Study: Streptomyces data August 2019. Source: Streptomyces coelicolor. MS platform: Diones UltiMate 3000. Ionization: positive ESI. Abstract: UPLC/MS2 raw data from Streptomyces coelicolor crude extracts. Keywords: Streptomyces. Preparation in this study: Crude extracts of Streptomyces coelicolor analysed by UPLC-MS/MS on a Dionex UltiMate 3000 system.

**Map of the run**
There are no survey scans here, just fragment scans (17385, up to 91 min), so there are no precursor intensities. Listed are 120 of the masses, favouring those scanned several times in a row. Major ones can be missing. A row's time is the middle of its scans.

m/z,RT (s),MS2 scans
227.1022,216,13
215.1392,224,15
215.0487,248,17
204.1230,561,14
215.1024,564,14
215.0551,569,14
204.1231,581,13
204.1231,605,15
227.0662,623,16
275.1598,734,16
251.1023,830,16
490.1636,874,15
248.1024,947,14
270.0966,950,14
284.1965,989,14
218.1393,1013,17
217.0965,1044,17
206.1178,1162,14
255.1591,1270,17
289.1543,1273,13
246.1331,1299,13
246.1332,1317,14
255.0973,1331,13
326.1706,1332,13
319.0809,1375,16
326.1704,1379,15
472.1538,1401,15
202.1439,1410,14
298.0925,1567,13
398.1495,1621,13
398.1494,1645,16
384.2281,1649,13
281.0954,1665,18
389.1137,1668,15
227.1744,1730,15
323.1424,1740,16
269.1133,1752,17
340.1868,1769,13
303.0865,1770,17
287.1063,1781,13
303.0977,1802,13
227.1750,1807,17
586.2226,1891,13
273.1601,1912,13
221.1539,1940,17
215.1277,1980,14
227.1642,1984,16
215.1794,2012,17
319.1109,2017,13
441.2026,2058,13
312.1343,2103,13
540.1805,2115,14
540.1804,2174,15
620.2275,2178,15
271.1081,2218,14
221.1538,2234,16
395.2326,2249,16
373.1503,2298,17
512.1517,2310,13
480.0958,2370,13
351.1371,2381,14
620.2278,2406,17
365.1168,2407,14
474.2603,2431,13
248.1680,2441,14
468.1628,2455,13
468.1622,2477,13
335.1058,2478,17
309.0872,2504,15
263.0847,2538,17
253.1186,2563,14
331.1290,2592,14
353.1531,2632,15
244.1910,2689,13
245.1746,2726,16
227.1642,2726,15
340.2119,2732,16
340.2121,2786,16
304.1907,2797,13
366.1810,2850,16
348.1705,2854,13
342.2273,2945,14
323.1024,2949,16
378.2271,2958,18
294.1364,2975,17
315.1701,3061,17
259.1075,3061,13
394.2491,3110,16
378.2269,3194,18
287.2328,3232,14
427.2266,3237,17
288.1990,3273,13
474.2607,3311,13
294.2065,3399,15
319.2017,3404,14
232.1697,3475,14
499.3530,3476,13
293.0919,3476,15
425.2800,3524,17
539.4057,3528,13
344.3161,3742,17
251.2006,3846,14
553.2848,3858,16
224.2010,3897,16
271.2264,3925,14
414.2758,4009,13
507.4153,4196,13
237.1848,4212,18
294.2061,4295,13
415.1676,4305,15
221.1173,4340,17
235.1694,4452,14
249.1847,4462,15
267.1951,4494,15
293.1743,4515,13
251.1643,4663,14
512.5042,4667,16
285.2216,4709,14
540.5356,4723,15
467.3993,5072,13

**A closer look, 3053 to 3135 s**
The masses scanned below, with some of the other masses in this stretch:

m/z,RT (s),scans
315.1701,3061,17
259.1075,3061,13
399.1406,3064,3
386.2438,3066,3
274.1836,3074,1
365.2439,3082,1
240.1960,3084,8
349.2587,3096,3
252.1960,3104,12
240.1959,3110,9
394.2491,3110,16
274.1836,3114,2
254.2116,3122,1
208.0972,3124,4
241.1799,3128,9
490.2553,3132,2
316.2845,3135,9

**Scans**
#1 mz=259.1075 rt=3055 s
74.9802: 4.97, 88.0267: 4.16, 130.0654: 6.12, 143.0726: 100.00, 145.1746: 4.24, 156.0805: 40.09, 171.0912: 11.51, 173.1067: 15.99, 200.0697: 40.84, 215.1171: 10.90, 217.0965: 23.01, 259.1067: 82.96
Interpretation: Likely formula C14H14N2O3 ([M+H]+, ion C14H15N2O3+). Likely class: Carboxylic acids and derivatives.
Peaks: 130.0654: C9H8N+; 156.0805: C11H10N+; 171.0912: C11H11N2+; 173.1067: C11H13N2+; 200.0697: C12H10NO2+; 215.1171: C13H15N2O+; 217.0965: C12H13N2O2+; 259.1067: precursor
Possible structures for C14H14N2O3 [M+H]+ (probability): 0.20 2-acetamido-3-quinolin-6-ylpropanoic acid, CC(=O)NC(Cc1ccc2ncccc2c1)C(=O)O; 0.06 2-acetamido-3-quinolin-3-ylpropanoic acid, CC(=O)NC(Cc1cnc2ccccc2c1)C(=O)O; 0.74 none of these

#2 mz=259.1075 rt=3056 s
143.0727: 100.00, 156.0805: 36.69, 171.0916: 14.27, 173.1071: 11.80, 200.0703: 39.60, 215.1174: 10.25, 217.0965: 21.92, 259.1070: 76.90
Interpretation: Likely formula C14H14N2O3 ([M+H]+, ion C14H15N2O3+). Likely class: Carboxylic acids and derivatives.
Peaks: 156.0805: C11H10N+; 171.0916: C11H11N2+; 173.1071: C11H13N2+; 200.0703: C12H10NO2+; 215.1174: C13H15N2O+; 217.0965: C12H13N2O2+; 259.1070: precursor
Possible structures for C14H14N2O3 [M+H]+ (probability): 0.20 2-acetamido-3-quinolin-6-ylpropanoic acid, CC(=O)NC(Cc1ccc2ncccc2c1)C(=O)O; 0.06 2-acetamido-3-quinolin-3-ylpropanoic acid, CC(=O)NC(Cc1cnc2ccccc2c1)C(=O)O; 0.74 none of these

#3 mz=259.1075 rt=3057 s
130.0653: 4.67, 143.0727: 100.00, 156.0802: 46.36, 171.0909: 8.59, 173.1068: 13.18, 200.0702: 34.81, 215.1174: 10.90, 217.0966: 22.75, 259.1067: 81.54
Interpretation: Likely formula C14H14N2O3 ([M+H]+, ion C14H15N2O3+).
Peaks: 130.0653: C9H8N+; 156.0802: C11H10N+; 171.0909: C11H11N2+; 173.1068: C11H13N2+; 200.0702: C12H10NO2+; 215.1174: C13H15N2O+; 217.0966: C12H13N2O2+; 259.1067: precursor
Possible structures for C14H14N2O3 [M+H]+ (probability): 0.20 2-acetamido-3-quinolin-6-ylpropanoic acid, CC(=O)NC(Cc1ccc2ncccc2c1)C(=O)O; 0.06 2-acetamido-3-quinolin-3-ylpropanoic acid, CC(=O)NC(Cc1cnc2ccccc2c1)C(=O)O; 0.74 none of these

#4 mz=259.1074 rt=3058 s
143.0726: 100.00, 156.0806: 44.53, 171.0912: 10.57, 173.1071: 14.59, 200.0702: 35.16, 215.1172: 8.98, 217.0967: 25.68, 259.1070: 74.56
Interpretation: Ion formula C14H15N2O3+; adduct and structure open. Likely class: Carboxylic acids and derivatives.
Peaks: 156.0806: C11H10N+; 171.0912: C11H11N2+; 173.1071: C11H13N2+; 200.0702: C12H10NO2+; 215.1172: C13H15N2O+; 217.0967: C12H13N2O2+; 259.1070: precursor

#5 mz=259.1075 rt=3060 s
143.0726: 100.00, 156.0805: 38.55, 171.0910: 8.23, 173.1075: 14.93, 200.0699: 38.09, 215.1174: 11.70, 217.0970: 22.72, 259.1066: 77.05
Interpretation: Ion formula C14H15N2O3+; adduct and structure open. Likely class: Carboxylic acids and derivatives.
Peaks: 156.0805: C11H10N+; 171.0910: C11H11N2+; 173.1075: C11H13N2+; 200.0699: C12H10NO2+; 215.1174: C13H15N2O+; 217.0970: C12H13N2O2+; 259.1066: precursor

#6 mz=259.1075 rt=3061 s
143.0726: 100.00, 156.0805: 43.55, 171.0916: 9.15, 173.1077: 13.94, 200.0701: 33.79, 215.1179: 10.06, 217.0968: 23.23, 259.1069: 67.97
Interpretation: Ion formula C14H15N2O3+; adduct and structure open.
Peaks: 156.0805: C11H10N+; 171.0916: C11H11N2+; 173.1077: C11H13N2+; 200.0701: C12H10NO2+; 215.1179: C13H15N2O+; 217.0968: C12H13N2O2+; 259.1069: precursor

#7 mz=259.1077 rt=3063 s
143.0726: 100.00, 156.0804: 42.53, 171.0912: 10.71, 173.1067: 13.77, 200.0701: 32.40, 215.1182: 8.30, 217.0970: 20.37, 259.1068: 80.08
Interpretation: Ion formula C14H15N2O3+; adduct and structure open. Likely class: Carboxylic acids and derivatives.
Peaks: 156.0804: C11H10N+; 171.0912: C11H11N2+; 173.1067: C11H13N2+; 200.0701: C12H10NO2+; 215.1182: C13H15N2O+; 217.0970: C12H13N2O2+; 259.1068: precursor

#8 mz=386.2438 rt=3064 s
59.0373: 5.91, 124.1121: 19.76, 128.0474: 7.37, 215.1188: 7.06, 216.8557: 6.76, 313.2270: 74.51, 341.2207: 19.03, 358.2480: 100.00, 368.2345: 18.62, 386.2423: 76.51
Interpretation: Likely formula C22H31N3O3 ([M+H]+, ion C22H32N3O3+).
Peaks: 124.1121: C8H14N+; 215.1188: C13H15N2O+; 313.2270: C20H29N2O+; 341.2207: C21H29N2O2+; 358.2480: C21H32N3O2+; 368.2345: C22H30N3O2+; 386.2423: precursor

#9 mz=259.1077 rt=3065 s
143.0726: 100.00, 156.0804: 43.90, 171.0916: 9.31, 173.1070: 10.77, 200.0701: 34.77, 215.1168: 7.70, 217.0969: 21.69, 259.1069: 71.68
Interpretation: Ion formula C14H15N2O3+; adduct and structure open. Likely class: Carboxylic acids and derivatives.
Peaks: 156.0804: C11H10N+; 171.0916: C11H11N2+; 173.1070: C11H13N2+; 200.0701: C12H10NO2+; 215.1168: C13H15N2O+; 217.0969: C12H13N2O2+; 259.1069: precursor

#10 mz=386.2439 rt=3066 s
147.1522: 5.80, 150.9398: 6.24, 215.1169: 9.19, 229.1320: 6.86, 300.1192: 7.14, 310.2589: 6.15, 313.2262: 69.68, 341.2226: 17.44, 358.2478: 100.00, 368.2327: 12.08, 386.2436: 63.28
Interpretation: Likely formula C22H31N3O3 ([M+H]+, ion C22H32N3O3+). Likely class: Carboxylic acids and derivatives.
Peaks: 215.1169: C13H15N2O+; 229.1320: C14H17N2O+; 313.2262: C20H29N2O+; 341.2226: C21H29N2O2+; 358.2478: C21H32N3O2+; 368.2327: C22H30N3O2+; 386.2436: precursor

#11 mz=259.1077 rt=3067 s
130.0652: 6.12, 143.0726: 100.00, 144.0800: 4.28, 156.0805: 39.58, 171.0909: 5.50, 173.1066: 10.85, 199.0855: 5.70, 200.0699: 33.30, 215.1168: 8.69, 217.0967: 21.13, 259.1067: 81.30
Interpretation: Ion formula C14H15N2O3+; adduct and structure open. Likely class: Carboxylic acids and derivatives.
Peaks: 130.0652: C9H8N+; 144.0800: C10H10N+; 156.0805: C11H10N+; 171.0909: C11H11N2+; 173.1066: C11H13N2+; 199.0855: C12H11N2O+; 200.0699: C12H10NO2+; 215.1168: C13H15N2O+; 217.0967: C12H13N2O2+; 259.1067: precursor

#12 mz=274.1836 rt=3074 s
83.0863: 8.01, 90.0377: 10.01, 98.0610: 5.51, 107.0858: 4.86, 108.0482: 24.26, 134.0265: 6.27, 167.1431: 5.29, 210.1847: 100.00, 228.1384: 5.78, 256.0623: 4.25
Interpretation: Candidate ion formulas, none certain: C14H28NO2S+ 0.83. If right, neutral C14H27NO2S, [M+H]+. Assuming C14H28NO2S+: fragments: 210.1847 C13H24NO+, 167.1431 C11H19O+, 134.0265 C4H8NO2S+, 108.0482 C3H10NOS+, 107.0858 C8H11+, 98.0610 C5H8NO+, 90.0377 C3H8NS+, 83.0863 C6H11+.

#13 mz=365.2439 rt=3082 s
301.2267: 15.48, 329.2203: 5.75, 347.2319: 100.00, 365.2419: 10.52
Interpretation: Likely formula C20H32N2O4 ([M+H]+, ion C20H33N2O4+).
Peaks: 301.2267: C19H29N2O+; 329.2203: C20H29N2O2+; 347.2319: C20H31N2O3+; 365.2419: precursor
Possible structures for C20H32N2O4 [M+H]+ (probability): 0.07 O=C(O)C1CC(C2CC(C(=O)O)C3CCCCC3N2)NC2CCCCC21; 0.04 O=C(O)CCCCCCCCCCCCCC(=O)Nc1ncccc1O (in silico); 0.89 none of these

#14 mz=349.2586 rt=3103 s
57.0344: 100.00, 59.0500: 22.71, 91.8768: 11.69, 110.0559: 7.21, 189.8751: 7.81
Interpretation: Ion formula probably C18H37O6+.
Peaks: 57.0344: C3H5O+; 59.0500: C3H7O+
Possible structures for C18H36O6 [M+H]+ (probability): 0.05 C=CCOC(C)COC(C)COC(C)COC(C)COC(C)CO; 0.04 C=CCOCC(C)OCC(C)OCC(C)OCC(C)OCC(C)O; 0.04 Lauryl glucoside, CCCCCCCCCCCCOC1OC(CO)C(O)C(O)C1O; 0.87 none of these

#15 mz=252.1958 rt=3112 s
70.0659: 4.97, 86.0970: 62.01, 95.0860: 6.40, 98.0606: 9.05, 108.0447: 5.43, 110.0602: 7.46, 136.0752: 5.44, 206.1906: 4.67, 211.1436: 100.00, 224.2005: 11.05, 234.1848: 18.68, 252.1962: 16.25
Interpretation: Ion formula probably C15H26NO2+.

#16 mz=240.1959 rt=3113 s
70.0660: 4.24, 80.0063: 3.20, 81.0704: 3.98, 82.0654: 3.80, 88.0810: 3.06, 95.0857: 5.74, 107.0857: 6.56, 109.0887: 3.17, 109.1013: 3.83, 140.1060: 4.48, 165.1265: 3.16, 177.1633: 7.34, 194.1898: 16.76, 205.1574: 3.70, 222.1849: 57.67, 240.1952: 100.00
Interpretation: Likely formula C14H25NO2 ([M+H]+, ion C14H26NO2+).
Peaks: 70.0660: C4H8N+; 81.0704: C6H9+; 82.0654: C5H8N+; 95.0857: C7H11+; 107.0857: C8H11+; 109.1013: C8H13+; 140.1060: C8H14NO+; 165.1265: C11H17O+; 177.1633: C13H21+; 194.1898: C13H24N+; 205.1574: C14H21O+; 222.1849: C14H24NO+; 240.1952: precursor

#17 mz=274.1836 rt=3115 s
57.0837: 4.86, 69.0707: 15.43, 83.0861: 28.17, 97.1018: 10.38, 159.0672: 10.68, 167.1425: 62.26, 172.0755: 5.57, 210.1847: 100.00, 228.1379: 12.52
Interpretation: Likely formula C14H27NO2S ([M+H]+, ion C14H28NO2S+).
Peaks: 69.0707: C5H9+; 83.0861: C6H11+; 97.1018: C7H13+; 167.1425: C11H19O+; 210.1847: C13H24NO+

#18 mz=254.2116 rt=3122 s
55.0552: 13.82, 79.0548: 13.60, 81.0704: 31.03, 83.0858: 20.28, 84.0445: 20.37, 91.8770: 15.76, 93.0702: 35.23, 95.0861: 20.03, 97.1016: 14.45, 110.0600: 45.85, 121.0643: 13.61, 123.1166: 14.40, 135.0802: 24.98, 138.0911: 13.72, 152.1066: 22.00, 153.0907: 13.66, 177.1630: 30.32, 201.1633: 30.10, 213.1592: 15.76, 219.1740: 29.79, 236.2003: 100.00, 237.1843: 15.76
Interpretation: Ion formula C15H28NO2+; adduct and structure open.
Peaks: 55.0552: C4H7+; 79.0548: C6H7+; 81.0704: C6H9+; 83.0858: C6H11+; 84.0445: C4H6NO+; 93.0702: C7H9+; 95.0861: C7H11+; 97.1016: C7H13+; 110.0600: C6H8NO+; 121.0643: C8H9O+; 123.1166: C9H15+; 135.0802: C9H11O+; 138.0911: C8H12NO+; 152.1066: C9H14NO+; 153.0907: C9H13O2+; 177.1630: C13H21+; 201.1633: C15H21+; 219.1740: C15H23O+; 236.2003: C15H26NO+; 237.1843: C15H25O2+

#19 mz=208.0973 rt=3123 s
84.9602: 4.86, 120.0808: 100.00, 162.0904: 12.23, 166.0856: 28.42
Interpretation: N-acetylphenylalanine, C11H13NO3, [M+H]+, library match (level 2). SMILES c1ccccc1CC(NC(C)=O)C(=O)O. (Organic acids and derivatives / Carboxylic acids and derivatives).
Peaks: 120.0808: C8H10N+ phenylalanine immonium; 162.0904: C10H12NO+; 166.0856: C9H12NO2+

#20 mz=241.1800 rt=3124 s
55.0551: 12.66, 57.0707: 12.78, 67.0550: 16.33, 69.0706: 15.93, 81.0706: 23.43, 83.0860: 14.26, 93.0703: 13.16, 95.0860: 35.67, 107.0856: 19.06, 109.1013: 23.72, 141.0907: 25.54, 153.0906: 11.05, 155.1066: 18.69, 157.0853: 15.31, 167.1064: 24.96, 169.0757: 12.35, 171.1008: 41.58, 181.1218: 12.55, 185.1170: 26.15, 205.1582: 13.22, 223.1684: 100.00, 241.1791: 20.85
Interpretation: Likely formula C14H24O3 ([M+H]+, ion C14H25O3+).
Peaks: 55.0551: C4H7+; 57.0707: C4H9+; 67.0550: C5H7+; 69.0706: C5H9+; 81.0706: C6H9+; 83.0860: C6H11+; 93.0703: C7H9+; 95.0860: C7H11+; 107.0856: C8H11+; 109.1013: C8H13+; 141.0907: C8H13O2+; 153.0906: C9H13O2+; 155.1066: C9H15O2+; 157.0853: C8H13O3+; 167.1064: C10H15O2+; 171.1008: C9H15O3+; 181.1218: C11H17O2+; 185.1170: C10H17O3+; 205.1582: C14H21O+; 223.1684: C14H23O2+; 241.1791: precursor

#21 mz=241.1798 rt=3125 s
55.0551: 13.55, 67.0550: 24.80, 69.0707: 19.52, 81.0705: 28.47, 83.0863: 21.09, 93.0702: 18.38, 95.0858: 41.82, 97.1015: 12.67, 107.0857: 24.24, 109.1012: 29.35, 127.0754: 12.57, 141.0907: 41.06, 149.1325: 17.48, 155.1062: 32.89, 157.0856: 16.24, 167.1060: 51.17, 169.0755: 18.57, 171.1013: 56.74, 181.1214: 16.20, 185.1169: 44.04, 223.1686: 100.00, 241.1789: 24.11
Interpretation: Likely formula C14H24O3 ([M+H]+, ion C14H25O3+).
Peaks: 55.0551: C4H7+; 67.0550: C5H7+; 69.0707: C5H9+; 81.0705: C6H9+; 83.0863: C6H11+; 93.0702: C7H9+; 95.0858: C7H11+; 97.1015: C7H13+; 107.0857: C8H11+; 109.1012: C8H13+; 127.0754: C7H11O2+; 141.0907: C8H13O2+; 149.1325: C11H17+; 155.1062: C9H15O2+; 157.0856: C8H13O3+; 167.1060: C10H15O2+; 171.1013: C9H15O3+; 181.1214: C11H17O2+; 185.1169: C10H17O3+; 223.1686: C14H23O2+; 241.1789: precursor

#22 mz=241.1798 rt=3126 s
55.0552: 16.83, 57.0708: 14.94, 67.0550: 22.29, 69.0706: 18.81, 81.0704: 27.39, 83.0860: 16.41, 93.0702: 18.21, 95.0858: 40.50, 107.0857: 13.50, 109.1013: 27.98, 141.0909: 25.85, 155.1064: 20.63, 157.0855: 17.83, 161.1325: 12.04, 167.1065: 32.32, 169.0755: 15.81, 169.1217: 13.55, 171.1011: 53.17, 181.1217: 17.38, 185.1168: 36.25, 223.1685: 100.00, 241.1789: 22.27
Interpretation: Likely formula C14H24O3 ([M+H]+, ion C14H25O3+).
Peaks: 55.0552: C4H7+; 57.0708: C4H9+; 67.0550: C5H7+; 69.0706: C5H9+; 81.0704: C6H9+; 83.0860: C6H11+; 93.0702: C7H9+; 95.0858: C7H11+; 107.0857: C8H11+; 109.1013: C8H13+; 141.0909: C8H13O2+; 155.1064: C9H15O2+; 157.0855: C8H13O3+; 161.1325: C12H17+; 167.1065: C10H15O2+; 169.1217: C10H17O2+; 171.1011: C9H15O3+; 181.1217: C11H17O2+; 185.1168: C10H17O3+; 223.1685: C14H23O2+; 241.1789: precursor

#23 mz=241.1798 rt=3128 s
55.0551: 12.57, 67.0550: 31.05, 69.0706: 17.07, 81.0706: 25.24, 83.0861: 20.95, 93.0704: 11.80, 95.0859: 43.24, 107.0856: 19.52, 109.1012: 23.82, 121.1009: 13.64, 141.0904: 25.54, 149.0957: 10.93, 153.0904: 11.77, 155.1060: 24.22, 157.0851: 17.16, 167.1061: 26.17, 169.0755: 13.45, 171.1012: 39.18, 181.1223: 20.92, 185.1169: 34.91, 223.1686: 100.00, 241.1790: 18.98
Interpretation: Likely formula C14H24O3 ([M+H]+, ion C14H25O3+).
Peaks: 55.0551: C4H7+; 67.0550: C5H7+; 69.0706: C5H9+; 81.0706: C6H9+; 83.0861: C6H11+; 93.0704: C7H9+; 95.0859: C7H11+; 107.0856: C8H11+; 109.1012: C8H13+; 121.1009: C9H13+; 141.0904: C8H13O2+; 153.0904: C9H13O2+; 155.1060: C9H15O2+; 157.0851: C8H13O3+; 167.1061: C10H15O2+; 171.1012: C9H15O3+; 181.1223: C11H17O2+; 185.1169: C10H17O3+; 223.1686: C14H23O2+; 241.1790: precursor

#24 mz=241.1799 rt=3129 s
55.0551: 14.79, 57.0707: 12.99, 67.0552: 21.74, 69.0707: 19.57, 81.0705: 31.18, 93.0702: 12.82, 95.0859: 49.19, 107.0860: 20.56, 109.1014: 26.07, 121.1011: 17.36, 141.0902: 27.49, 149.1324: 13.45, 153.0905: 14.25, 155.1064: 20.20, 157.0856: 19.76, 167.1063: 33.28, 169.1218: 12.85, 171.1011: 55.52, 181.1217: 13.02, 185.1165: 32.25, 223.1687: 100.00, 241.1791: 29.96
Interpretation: Likely formula C14H24O3 ([M+H]+, ion C14H25O3+).
Peaks: 55.0551: C4H7+; 57.0707: C4H9+; 67.0552: C5H7+; 69.0707: C5H9+; 81.0705: C6H9+; 93.0702: C7H9+; 95.0859: C7H11+; 107.0860: C8H11+; 109.1014: C8H13+; 121.1011: C9H13+; 141.0902: C8H13O2+; 149.1324: C11H17+; 153.0905: C9H13O2+; 155.1064: C9H15O2+; 157.0856: C8H13O3+; 167.1063: C10H15O2+; 169.1218: C10H17O2+; 171.1011: C9H15O3+; 181.1217: C11H17O2+; 185.1165: C10H17O3+; 223.1687: C14H23O2+; 241.1791: precursor

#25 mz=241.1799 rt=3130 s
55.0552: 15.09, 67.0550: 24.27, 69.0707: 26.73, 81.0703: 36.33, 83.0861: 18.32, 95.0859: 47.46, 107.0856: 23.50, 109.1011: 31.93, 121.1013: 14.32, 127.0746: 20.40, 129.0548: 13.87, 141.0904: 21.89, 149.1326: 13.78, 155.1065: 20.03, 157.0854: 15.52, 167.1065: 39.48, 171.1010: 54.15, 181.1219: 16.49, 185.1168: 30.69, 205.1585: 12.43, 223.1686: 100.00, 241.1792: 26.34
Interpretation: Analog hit: 12-Hydroxy lauric acid | O=C(O)CCCCCCCCCCCO | [M+H-H2O]+ | delta +42.0106 | +C2H2O. That gives C14H25O3+. Treat the relationship as a lead only.
Peaks: 55.0552: C4H7+; 67.0550: C5H7+; 69.0707: C5H9+; 81.0703: C6H9+; 83.0861: C6H11+; 95.0859: C7H11+; 107.0856: C8H11+; 109.1011: C8H13+; 121.1013: C9H13+; 127.0746: C7H11O2+; 141.0904: C8H13O2+; 155.1065: C9H15O2+; 157.0854: C8H13O3+; 167.1065: C10H15O2+; 171.1010: C9H15O3+; 181.1219: C11H17O2+; 185.1168: C10H17O3+; 205.1585: C14H21O+; 223.1686: C14H23O2+; 241.1792: precursor

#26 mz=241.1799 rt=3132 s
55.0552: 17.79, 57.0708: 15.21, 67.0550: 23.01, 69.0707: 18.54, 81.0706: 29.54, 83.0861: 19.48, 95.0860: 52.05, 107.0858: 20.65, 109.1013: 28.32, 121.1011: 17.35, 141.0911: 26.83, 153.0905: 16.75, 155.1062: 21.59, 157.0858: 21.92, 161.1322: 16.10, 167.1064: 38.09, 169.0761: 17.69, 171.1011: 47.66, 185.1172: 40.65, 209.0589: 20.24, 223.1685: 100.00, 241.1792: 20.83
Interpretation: Likely formula C14H24O3 ([M+H]+, ion C14H25O3+).
Peaks: 55.0552: C4H7+; 57.0708: C4H9+; 67.0550: C5H7+; 69.0707: C5H9+; 81.0706: C6H9+; 83.0861: C6H11+; 95.0860: C7H11+; 107.0858: C8H11+; 109.1013: C8H13+; 121.1011: C9H13+; 141.0911: C8H13O2+; 153.0905: C9H13O2+; 155.1062: C9H15O2+; 157.0858: C8H13O3+; 161.1322: C12H17+; 167.1064: C10H15O2+; 171.1011: C9H15O3+; 185.1172: C10H17O3+; 223.1685: C14H23O2+; 241.1792: precursor

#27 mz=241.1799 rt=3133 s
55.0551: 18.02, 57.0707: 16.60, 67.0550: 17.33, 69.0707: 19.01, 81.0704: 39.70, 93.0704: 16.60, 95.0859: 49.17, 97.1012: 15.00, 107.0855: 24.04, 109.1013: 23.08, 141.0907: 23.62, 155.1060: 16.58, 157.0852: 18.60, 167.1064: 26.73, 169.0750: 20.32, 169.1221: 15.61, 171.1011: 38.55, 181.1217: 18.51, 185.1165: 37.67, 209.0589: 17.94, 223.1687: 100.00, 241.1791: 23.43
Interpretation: Likely formula C14H24O3 ([M+H]+, ion C14H25O3+).
Peaks: 55.0551: C4H7+; 57.0707: C4H9+; 67.0550: C5H7+; 69.0707: C5H9+; 81.0704: C6H9+; 93.0704: C7H9+; 95.0859: C7H11+; 97.1012: C7H13+; 107.0855: C8H11+; 109.1013: C8H13+; 141.0907: C8H13O2+; 155.1060: C9H15O2+; 157.0852: C8H13O3+; 167.1064: C10H15O2+; 169.1221: C10H17O2+; 171.1011: C9H15O3+; 181.1217: C11H17O2+; 185.1165: C10H17O3+; 223.1687: C14H23O2+; 241.1791: precursor

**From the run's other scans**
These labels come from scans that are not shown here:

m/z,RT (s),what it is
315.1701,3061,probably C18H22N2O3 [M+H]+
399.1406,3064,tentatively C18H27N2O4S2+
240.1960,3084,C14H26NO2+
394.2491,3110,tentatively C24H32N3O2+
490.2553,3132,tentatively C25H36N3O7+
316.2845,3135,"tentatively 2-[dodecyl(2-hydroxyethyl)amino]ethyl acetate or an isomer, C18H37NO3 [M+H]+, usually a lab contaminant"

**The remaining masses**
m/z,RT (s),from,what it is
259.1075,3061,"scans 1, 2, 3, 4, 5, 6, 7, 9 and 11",probably C14H14N2O3 [M+H]+
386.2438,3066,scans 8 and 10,probably C22H31N3O3 [M+H]+
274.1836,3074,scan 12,unknown
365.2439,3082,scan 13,probably C20H32N2O4 [M+H]+
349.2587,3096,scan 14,tentatively C18H37O6+
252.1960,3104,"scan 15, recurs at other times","tentatively C15H26NO2+ (perhaps background, or a peak's tail)"
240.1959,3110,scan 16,probably C14H25NO2 [M+H]+
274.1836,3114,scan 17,probably C14H27NO2S [M+H]+
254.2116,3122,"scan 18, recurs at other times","C15H28NO2+ (perhaps background, or a peak's tail)"
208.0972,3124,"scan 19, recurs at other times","putatively N-acetylphenylalanine, C11H13NO3 [M+H]+ (perhaps background, or a peak's tail)"
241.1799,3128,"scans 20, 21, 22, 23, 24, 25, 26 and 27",probably C14H24O3 [M+H]+